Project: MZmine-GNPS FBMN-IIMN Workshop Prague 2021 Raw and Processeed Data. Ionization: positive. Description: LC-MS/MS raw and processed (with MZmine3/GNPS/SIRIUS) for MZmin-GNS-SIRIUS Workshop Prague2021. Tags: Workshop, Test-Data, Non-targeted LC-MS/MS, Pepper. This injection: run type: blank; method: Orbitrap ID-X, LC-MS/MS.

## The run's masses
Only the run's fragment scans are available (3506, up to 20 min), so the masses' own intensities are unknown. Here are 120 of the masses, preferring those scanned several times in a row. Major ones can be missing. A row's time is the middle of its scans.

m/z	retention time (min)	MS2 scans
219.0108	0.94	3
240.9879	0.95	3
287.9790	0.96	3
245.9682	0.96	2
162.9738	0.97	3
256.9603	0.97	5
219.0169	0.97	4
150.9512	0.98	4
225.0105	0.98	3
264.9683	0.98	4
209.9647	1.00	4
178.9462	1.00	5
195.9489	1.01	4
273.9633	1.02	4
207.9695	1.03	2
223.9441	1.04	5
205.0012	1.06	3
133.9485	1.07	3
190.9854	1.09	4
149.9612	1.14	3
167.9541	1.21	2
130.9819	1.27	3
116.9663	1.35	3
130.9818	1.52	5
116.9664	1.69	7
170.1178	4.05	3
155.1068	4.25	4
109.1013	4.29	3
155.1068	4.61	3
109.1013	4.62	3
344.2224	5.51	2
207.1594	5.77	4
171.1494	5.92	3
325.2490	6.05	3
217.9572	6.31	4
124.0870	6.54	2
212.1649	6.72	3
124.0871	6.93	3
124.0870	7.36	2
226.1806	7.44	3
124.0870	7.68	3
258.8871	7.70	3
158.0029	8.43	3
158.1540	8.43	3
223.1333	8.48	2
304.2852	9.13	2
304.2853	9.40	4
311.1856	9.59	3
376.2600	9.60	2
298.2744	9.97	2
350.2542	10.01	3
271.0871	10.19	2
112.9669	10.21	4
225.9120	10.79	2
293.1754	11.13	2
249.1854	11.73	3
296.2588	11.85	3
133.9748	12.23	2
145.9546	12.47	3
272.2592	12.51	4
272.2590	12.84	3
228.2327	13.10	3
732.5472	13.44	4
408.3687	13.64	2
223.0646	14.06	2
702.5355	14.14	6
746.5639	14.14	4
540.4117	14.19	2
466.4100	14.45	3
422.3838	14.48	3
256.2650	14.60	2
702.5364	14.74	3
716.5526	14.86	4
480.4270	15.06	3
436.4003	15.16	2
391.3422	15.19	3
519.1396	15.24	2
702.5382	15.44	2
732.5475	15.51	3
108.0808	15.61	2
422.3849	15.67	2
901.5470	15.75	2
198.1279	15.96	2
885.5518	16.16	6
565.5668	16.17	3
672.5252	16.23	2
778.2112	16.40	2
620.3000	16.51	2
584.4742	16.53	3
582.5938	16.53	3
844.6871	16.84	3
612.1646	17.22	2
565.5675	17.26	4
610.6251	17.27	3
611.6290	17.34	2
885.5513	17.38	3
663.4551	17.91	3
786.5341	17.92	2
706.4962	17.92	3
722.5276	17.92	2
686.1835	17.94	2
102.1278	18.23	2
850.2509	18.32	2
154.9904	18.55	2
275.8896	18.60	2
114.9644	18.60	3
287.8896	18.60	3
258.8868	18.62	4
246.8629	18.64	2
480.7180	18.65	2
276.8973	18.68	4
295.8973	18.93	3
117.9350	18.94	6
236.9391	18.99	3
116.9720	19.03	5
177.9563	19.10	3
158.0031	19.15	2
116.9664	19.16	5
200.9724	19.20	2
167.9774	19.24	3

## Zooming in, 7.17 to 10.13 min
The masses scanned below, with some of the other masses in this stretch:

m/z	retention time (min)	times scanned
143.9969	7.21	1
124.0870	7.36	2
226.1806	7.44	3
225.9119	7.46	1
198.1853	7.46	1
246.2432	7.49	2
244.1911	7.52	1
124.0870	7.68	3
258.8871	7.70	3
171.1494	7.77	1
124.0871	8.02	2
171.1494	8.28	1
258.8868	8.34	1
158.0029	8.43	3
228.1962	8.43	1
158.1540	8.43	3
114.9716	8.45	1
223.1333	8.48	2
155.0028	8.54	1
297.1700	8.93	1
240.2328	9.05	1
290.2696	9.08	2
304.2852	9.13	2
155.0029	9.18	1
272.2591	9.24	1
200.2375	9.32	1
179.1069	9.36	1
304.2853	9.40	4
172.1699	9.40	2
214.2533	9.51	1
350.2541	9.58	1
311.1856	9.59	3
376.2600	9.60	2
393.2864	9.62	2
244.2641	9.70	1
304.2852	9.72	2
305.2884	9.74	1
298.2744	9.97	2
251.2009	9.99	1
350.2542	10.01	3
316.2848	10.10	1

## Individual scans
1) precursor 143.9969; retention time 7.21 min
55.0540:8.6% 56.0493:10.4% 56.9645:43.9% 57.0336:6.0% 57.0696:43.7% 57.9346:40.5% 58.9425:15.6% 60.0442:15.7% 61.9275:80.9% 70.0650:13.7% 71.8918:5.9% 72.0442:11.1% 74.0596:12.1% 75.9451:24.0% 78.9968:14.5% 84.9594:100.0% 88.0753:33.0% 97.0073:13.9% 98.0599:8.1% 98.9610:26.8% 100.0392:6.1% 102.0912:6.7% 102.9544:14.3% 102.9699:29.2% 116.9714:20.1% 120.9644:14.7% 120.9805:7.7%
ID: Reads as inorganic or metal-containing ion. Estimated probability 0.80.

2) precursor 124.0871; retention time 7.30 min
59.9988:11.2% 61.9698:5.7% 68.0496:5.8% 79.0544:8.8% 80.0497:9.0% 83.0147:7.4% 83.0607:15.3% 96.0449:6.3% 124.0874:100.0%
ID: The ion is C6H10N3+. Estimated probability 0.97.
Peaks: 68.0496 C4H6N+; 80.0497 C5H6N+; 83.0607 C4H7N2+; 124.0874 C6H10N3+ (precursor)

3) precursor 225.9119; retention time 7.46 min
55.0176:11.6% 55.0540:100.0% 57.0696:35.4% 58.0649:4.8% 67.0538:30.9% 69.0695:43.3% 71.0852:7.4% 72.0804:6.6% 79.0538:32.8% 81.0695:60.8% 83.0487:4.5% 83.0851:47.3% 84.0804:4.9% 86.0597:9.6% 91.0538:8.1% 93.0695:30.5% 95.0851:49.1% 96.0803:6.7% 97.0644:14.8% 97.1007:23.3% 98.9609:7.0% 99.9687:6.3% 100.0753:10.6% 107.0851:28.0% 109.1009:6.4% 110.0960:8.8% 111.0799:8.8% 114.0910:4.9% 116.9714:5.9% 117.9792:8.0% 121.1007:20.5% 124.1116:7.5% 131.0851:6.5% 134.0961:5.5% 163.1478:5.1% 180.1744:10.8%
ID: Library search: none. No formula scored well.

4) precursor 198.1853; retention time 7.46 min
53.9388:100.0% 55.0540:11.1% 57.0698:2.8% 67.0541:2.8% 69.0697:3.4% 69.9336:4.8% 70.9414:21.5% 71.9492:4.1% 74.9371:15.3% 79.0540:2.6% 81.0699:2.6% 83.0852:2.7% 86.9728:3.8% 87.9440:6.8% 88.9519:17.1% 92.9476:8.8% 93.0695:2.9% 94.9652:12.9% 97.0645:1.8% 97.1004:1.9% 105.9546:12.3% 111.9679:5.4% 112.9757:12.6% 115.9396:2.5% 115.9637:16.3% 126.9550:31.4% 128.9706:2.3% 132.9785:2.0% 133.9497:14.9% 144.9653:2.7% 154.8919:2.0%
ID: Best ion formula, uncertain: C12H24NO+. The call may need more than this one scan. Some main peaks are unassigned, so the spectrum may be mixed.

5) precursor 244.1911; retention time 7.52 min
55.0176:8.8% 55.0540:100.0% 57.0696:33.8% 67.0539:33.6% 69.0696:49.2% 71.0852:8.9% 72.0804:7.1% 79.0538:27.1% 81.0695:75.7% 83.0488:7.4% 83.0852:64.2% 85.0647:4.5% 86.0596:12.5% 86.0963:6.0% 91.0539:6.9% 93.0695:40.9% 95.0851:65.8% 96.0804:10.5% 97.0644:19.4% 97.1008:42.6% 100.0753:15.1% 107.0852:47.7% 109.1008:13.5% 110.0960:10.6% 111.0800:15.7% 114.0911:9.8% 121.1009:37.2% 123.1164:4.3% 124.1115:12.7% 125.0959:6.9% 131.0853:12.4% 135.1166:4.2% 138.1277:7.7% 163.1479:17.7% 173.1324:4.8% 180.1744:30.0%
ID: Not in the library, but it fragments like Brassylic acid (O=C(O)CCCCCCCCCCCC(=O)O) offset by -0.9840 = +HN -O. 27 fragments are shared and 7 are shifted. Ion C13H26NO3+, neutral C13H25NO3. Most simply O replaced by NH (such as acid to amide), position undetermined. The scaffold is a hypothesis.
Peaks: 55.0176 C3H3O+; 55.0540 C4H7+; 57.0696 C4H9+; 67.0539 C5H7+; 69.0696 C5H9+; 71.0852 C5H11+; 72.0804 C4H10N+; 79.0538 C6H7+; 81.0695 C6H9+; 83.0488 C5H7O+; 83.0852 C6H11+; 85.0647 C5H9O+; 91.0539 C7H7+; 93.0695 C7H9+; 95.0851 C7H11+; 96.0804 C6H10N+; 97.0644 C6H9O+; 97.1008 C7H13+; 100.0753 C5H10NO+; 107.0852 C8H11+; 109.1008 C8H13+; 110.0960 C7H12N+; 111.0800 C7H11O+; 114.0911 C6H12NO+; 121.1009 C9H13+; 123.1164 C9H15+; 124.1115 C8H14N+; 125.0959 C8H13O+; 131.0853 C10H11+; 135.1166 C10H15+; 138.1277 C9H16N+; 163.1479 C12H19+; 173.1324 C13H17+; 180.1744 C12H22N+

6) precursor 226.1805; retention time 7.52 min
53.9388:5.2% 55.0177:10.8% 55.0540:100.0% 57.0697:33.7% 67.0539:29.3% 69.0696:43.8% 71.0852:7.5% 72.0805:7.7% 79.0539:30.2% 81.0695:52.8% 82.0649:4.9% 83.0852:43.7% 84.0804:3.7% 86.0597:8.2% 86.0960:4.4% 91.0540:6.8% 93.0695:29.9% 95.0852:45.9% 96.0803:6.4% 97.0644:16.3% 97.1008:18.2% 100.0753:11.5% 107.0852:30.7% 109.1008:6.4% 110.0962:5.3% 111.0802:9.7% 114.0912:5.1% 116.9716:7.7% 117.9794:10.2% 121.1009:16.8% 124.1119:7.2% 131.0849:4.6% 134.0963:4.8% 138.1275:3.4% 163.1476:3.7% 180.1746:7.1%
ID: The ion is C13H24NO2+. Estimated probability 1.00.
Peaks: 55.0177 C3H3O+; 55.0540 C4H7+; 57.0697 C4H9+; 67.0539 C5H7+; 69.0696 C5H9+; 71.0852 C5H11+; 72.0805 C4H10N+; 79.0539 C6H7+; 81.0695 C6H9+; 82.0649 C5H8N+; 83.0852 C6H11+; 86.0597 C4H8NO+; 86.0960 C5H12N+; 91.0540 C7H7+; 93.0695 C7H9+; 95.0852 C7H11+; 96.0803 C6H10N+; 97.0644 C6H9O+; 97.1008 C7H13+; 100.0753 C5H10NO+; 107.0852 C8H11+; 109.1008 C8H13+; 110.0962 C7H12N+; 111.0802 C7H11O+; 114.0912 C6H12NO+; 121.1009 C9H13+; 124.1119 C8H14N+; 131.0849 C10H11+; 180.1746 C12H22N+

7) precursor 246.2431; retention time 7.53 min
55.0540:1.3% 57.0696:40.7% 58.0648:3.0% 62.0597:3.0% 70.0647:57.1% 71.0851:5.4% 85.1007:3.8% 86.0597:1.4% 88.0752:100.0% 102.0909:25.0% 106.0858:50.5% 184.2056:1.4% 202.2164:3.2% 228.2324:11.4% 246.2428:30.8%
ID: The ion is C14H32NO2+. Estimated probability 1.00.
Peaks: 57.0696 C4H9+; 71.0851 C5H11+; 228.2324 C14H30NO+; 246.2428 C14H32NO2+ (precursor)

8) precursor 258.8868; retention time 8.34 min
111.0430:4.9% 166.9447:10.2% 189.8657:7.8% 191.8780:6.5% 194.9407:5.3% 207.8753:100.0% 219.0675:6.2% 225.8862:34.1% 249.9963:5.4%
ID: Reads as inorganic or metal-containing ion. Estimated probability 0.80.

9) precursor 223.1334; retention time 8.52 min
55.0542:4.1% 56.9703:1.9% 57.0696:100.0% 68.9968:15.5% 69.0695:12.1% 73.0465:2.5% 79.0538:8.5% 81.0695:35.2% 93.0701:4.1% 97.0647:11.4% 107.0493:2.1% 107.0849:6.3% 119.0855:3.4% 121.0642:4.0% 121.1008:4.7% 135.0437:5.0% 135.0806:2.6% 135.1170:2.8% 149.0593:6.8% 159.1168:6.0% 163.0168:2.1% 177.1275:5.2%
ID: The ion is C13H19O3+. Estimated probability 1.00.
Peaks: 55.0542 C4H7+; 57.0696 C4H9+; 68.9968 C3HO2+; 69.0695 C5H9+; 79.0538 C6H7+; 81.0695 C6H9+; 93.0701 C7H9+; 97.0647 C6H9O+; 107.0849 C8H11+; 121.1008 C9H13+; 135.0437 C8H7O2+; 149.0593 C9H9O2+; 159.1168 C12H15+; 177.1275 C12H17O+

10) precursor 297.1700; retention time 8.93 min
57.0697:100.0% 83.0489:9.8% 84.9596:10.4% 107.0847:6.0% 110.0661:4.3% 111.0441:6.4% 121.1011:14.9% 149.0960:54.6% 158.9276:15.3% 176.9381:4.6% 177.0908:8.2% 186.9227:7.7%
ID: C16H25O5+; most likely C16H24O5 as [M+H]+. No structure assigned. Estimated probability 0.73.
Peaks: 57.0697 C4H9+; 83.0489 C5H7O+; 107.0847 C8H11+; 111.0441 C6H7O2+; 121.1011 C9H13+; 149.0960 C10H13O+; 177.0908 C11H13O2+

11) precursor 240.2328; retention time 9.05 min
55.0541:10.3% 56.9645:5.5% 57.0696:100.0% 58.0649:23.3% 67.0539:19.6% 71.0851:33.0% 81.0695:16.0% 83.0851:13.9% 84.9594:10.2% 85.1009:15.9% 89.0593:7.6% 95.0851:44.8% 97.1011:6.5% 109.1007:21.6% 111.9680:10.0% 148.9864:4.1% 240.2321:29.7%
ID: The ion is C15H30NO+. Estimated probability 1.00.
Peaks: 55.0541 C4H7+; 57.0696 C4H9+; 58.0649 C3H8N+; 67.0539 C5H7+; 71.0851 C5H11+; 81.0695 C6H9+; 83.0851 C6H11+; 85.1009 C6H13+; 95.0851 C7H11+; 97.1011 C7H13+; 109.1007 C8H13+; 240.2321 C15H30NO+ (precursor)

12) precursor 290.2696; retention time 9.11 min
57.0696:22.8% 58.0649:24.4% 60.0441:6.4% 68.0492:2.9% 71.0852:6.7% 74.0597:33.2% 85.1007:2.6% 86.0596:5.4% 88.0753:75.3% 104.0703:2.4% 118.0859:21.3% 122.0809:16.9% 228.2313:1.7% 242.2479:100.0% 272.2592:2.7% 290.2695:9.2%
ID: C16H36NO3+; most likely C16H35NO3 as [M+H]+. No structure assigned. Estimated probability 0.89.
Ranked candidates for C16H35NO3 [M+H]+: N,N-bis(2-hydroxyethyl)dodecan-1-amine oxide, CCCCCCCCCCCC[N+]([O-])(CCO)CCO: 0.49; something else: 0.51
Peaks: 57.0696 C4H9+; 58.0649 C3H8N+; 60.0441 C2H6NO+; 71.0852 C5H11+; 74.0597 C3H8NO+; 86.0596 C4H8NO+; 88.0753 C4H10NO+; 118.0859 C5H12NO2+; 122.0809 C4H12NO3+; 242.2479 C15H32NO+; 290.2695 C16H36NO3+ (precursor)

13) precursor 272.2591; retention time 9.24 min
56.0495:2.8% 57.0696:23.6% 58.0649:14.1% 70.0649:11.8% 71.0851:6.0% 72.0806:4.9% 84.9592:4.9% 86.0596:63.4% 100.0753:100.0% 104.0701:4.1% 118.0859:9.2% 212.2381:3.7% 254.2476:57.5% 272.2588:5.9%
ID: The ion is C16H34NO2+. Estimated probability 1.00.
Peaks: 57.0696 C4H9+; 58.0649 C3H8N+; 70.0649 C4H8N+; 71.0851 C5H11+; 72.0806 C4H10N+; 86.0596 C4H8NO+; 100.0753 C5H10NO+; 104.0701 C4H10NO2+; 118.0859 C5H12NO2+; 254.2476 C16H32NO+; 272.2588 C16H34NO2+ (precursor)

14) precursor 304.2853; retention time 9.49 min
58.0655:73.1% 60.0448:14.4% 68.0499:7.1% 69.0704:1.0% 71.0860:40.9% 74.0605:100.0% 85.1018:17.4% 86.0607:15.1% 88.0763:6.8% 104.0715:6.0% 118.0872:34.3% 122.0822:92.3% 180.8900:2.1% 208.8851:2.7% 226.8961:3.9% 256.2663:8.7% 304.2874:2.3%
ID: C17H38NO3+; most likely C17H37NO3 as [M+H]+. No structure assigned. A better scan would help confirm this. Estimated probability 0.75.
Ranked candidates for C17H37NO3 [M+H]+: N,N-bis(2-hydroxyethyl)tridecan-1-amine oxide, CCCCCCCCCCCCC[N+]([O-])(CCO)CCO: 0.41; something else: 0.59
Peaks: 58.0655 C3H8N+; 60.0448 C2H6NO+; 68.0499 C4H6N+; 71.0860 C5H11+; 74.0605 C3H8NO+; 85.1018 C6H13+; 86.0607 C4H8NO+; 88.0763 C4H10NO+

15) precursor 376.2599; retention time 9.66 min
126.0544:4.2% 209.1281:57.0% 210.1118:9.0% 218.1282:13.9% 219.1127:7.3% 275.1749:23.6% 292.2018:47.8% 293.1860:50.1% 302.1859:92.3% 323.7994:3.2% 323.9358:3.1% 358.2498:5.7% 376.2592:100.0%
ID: The ion is C21H34N3O3+. Estimated probability 0.94. Likely class: Benzene and substituted derivatives.
Peaks: 126.0544 C6H8NO2+; 209.1281 C11H17N2O2+; 210.1118 C11H16NO3+; 218.1282 C12H16N3O+; 219.1127 C12H15N2O2+; 275.1749 C16H23N2O2+; 292.2018 C16H26N3O2+; 293.1860 C16H25N2O3+; 302.1859 C17H24N3O2+; 376.2592 C21H34N3O3+ (precursor)

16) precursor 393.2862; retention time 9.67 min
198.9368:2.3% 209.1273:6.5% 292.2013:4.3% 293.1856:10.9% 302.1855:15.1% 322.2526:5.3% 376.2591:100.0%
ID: Tentatively CC(C)(C)C(=O)Nc1cc(NC(=O)C(C)(C)C)cc(NC(=O)C(C)(C)C)c1 (C21H33N3O3, [M+NH4]+). Estimated probability 0.65. Likely class: Benzene and substituted derivatives.
Ranked candidates for C21H33N3O3 [M+NH4]+: CC(C)(C)C(=O)Nc1cc(NC(=O)C(C)(C)C)cc(NC(=O)C(C)(C)C)c1: 0.65; N-[3,5-bis(2-methylbutanoylamino)phenyl]-2-methylbutanamide, CCC(C)C(=O)Nc1cc(NC(=O)C(C)CC)cc(NC(=O)C(C)CC)c1: 0.05; something else: 0.30
Peaks: 209.1273 C11H17N2O2+; 292.2013 C16H26N3O2+; 293.1856 C16H25N2O3+; 302.1855 C19H26O3+•; 376.2591 C21H34N3O3+

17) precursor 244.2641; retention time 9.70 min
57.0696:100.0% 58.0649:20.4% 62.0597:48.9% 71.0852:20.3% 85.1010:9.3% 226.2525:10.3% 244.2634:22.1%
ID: C15H34NO+; most likely C15H33NO as [M+H]+. No structure assigned. Estimated probability 0.97.
Ranked candidates for C15H33NO [M+H]+: 2-(tridecan-2-ylamino)ethanol, CCCCCCCCCCCC(C)NCCO: 0.15; something else: 0.85
Peaks: 57.0696 C4H9+; 58.0649 C3H8N+; 62.0597 C2H8NO+; 71.0852 C5H11+; 85.1010 C6H13+; 226.2525 C15H32N+; 244.2634 C15H34NO+ (precursor)

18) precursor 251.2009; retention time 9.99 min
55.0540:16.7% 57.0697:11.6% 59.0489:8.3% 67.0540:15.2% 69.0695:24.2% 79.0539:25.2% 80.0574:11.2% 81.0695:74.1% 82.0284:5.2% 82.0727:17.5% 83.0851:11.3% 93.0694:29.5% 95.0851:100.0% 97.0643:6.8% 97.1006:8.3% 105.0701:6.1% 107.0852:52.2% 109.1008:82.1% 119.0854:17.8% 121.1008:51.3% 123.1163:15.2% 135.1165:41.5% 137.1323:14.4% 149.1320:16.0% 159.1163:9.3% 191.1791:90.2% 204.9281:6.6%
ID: The ion is C16H27O2+. Estimated probability 1.00.
Peaks: 55.0540 C4H7+; 57.0697 C4H9+; 59.0489 C3H7O+; 67.0540 C5H7+; 69.0695 C5H9+; 79.0539 C6H7+; 81.0695 C6H9+; 83.0851 C6H11+; 93.0694 C7H9+; 95.0851 C7H11+; 97.0643 C6H9O+; 97.1006 C7H13+; 105.0701 C8H9+; 107.0852 C8H11+; 109.1008 C8H13+; 119.0854 C9H11+; 121.1008 C9H13+; 123.1163 C9H15+; 135.1165 C10H15+; 137.1323 C10H17+; 149.1320 C11H17+; 191.1791 C14H23+

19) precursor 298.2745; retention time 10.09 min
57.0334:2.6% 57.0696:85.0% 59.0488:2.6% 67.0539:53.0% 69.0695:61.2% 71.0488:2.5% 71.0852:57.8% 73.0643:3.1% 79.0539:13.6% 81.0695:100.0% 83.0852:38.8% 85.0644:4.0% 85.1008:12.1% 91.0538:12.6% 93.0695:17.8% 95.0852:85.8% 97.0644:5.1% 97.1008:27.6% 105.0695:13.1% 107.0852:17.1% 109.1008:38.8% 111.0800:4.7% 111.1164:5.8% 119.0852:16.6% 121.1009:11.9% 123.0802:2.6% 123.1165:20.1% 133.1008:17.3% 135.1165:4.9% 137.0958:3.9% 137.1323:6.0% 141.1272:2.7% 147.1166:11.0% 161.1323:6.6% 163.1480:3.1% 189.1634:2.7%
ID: The ion is C18H36NO2+. Estimated probability 1.00.
Peaks: 57.0696 C4H9+; 67.0539 C5H7+; 69.0695 C5H9+; 71.0852 C5H11+; 79.0539 C6H7+; 81.0695 C6H9+; 83.0852 C6H11+; 85.1008 C6H13+; 91.0538 C7H7+; 93.0695 C7H9+; 95.0852 C7H11+; 97.0644 C6H9O+; 97.1008 C7H13+; 105.0695 C8H9+; 107.0852 C8H11+; 109.1008 C8H13+; 111.0800 C7H11O+; 111.1164 C8H15+; 119.0852 C9H11+; 121.1009 C9H13+; 123.1165 C9H15+; 133.1008 C10H13+; 135.1165 C10H15+; 137.1323 C10H17+; 147.1166 C11H15+; 161.1323 C12H17+

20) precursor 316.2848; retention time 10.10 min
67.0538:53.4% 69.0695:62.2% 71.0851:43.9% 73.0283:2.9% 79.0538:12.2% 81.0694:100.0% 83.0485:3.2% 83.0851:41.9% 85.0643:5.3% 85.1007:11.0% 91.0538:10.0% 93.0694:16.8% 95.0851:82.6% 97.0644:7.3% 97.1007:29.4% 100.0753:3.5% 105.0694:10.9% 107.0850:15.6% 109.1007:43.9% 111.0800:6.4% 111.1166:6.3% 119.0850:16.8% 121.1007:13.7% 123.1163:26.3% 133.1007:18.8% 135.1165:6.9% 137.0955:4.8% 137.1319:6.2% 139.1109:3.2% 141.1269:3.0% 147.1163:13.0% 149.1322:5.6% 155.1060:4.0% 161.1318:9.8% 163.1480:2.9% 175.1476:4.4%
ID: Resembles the [M+NH4]+ spectrum of Chaulmoogric Acid (O=C(O)CCCCCCCCCCCCC1C=CCC1, m/z 298.2741); the precursor differs by +H2O. 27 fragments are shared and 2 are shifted. Ion formula C18H38NO3+. Treat the relationship as a lead only.
Peaks: 67.0538 C5H7+; 69.0695 C5H9+; 71.0851 C5H11+; 73.0283 C3H5O2+; 79.0538 C6H7+; 81.0694 C6H9+; 83.0485 C5H7O+; 83.0851 C6H11+; 85.0643 C5H9O+; 91.0538 C7H7+; 93.0694 C7H9+; 95.0851 C7H11+; 97.0644 C6H9O+; 97.1007 C7H13+; 105.0694 C8H9+; 107.0850 C8H11+; 109.1007 C8H13+; 111.0800 C7H11O+; 119.0850 C9H11+; 121.1007 C9H13+; 123.1163 C9H15+; 133.1007 C10H13+; 135.1165 C10H15+; 137.0955 C9H13O+; 139.1109 C9H15O+; 141.1269 C9H17O+; 147.1163 C11H15+; 155.1060 C9H15O2+

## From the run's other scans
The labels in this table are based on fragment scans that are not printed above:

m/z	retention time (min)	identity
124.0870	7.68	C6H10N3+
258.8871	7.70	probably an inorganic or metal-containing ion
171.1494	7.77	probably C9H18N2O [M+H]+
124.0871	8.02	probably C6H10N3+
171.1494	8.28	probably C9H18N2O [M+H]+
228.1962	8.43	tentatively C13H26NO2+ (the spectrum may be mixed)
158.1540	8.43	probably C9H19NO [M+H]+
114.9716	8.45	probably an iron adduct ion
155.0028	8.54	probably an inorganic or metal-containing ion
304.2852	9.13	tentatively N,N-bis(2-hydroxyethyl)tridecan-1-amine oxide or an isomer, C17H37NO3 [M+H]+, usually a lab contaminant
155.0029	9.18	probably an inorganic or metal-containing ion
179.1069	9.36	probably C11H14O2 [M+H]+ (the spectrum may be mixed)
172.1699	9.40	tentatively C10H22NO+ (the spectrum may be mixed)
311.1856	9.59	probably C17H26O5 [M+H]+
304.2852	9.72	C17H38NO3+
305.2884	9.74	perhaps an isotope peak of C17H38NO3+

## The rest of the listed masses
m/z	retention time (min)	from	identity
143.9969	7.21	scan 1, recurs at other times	probably an inorganic or metal-containing ion (perhaps background, or a peak's tail)
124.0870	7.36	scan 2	C6H10N3+
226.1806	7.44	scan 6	C13H24NO2+
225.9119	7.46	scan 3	unlabelled
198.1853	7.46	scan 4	tentatively C12H24NO+ (the spectrum may be mixed)
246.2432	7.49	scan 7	C14H32NO2+
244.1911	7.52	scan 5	C13H26NO3+
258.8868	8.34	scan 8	probably an inorganic or metal-containing ion
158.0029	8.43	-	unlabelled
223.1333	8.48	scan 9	C13H19O3+
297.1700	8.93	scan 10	probably C16H24O5 [M+H]+
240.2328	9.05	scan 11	C15H30NO+
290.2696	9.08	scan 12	probably C16H35NO3 [M+H]+
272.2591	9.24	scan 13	C16H34NO2+
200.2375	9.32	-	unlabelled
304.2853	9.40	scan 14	probably C17H37NO3 [M+H]+
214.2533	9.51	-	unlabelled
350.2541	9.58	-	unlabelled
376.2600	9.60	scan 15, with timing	probably [M+H]+ of the molecule that gives 393.2864 (C21H33N3O3), usually a lab contaminant
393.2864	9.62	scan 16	tentatively CC(C)(C)C(=O)Nc1cc(NC(=O)C(C)(C)C)cc(NC(=O)C(C)(C)C)c1, C21H33N3O3 [M+NH4]+, usually a lab contaminant
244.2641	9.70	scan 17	probably C15H33NO [M+H]+
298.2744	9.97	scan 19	C18H36NO2+
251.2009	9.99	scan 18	C16H27O2+
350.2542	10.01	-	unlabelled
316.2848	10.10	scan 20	C18H38NO3+

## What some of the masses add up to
- At 9.62 min, 2 masses probably come from one molecule, tentatively CC(C)(C)C(=O)Nc1cc(NC(=O)C(C)(C)C)cc(NC(=O)C(C)(C)C)c1 (C21H33N3O3), usually a lab contaminant: 393.2864 [M+NH4]+ and 376.2600 [M+H]+.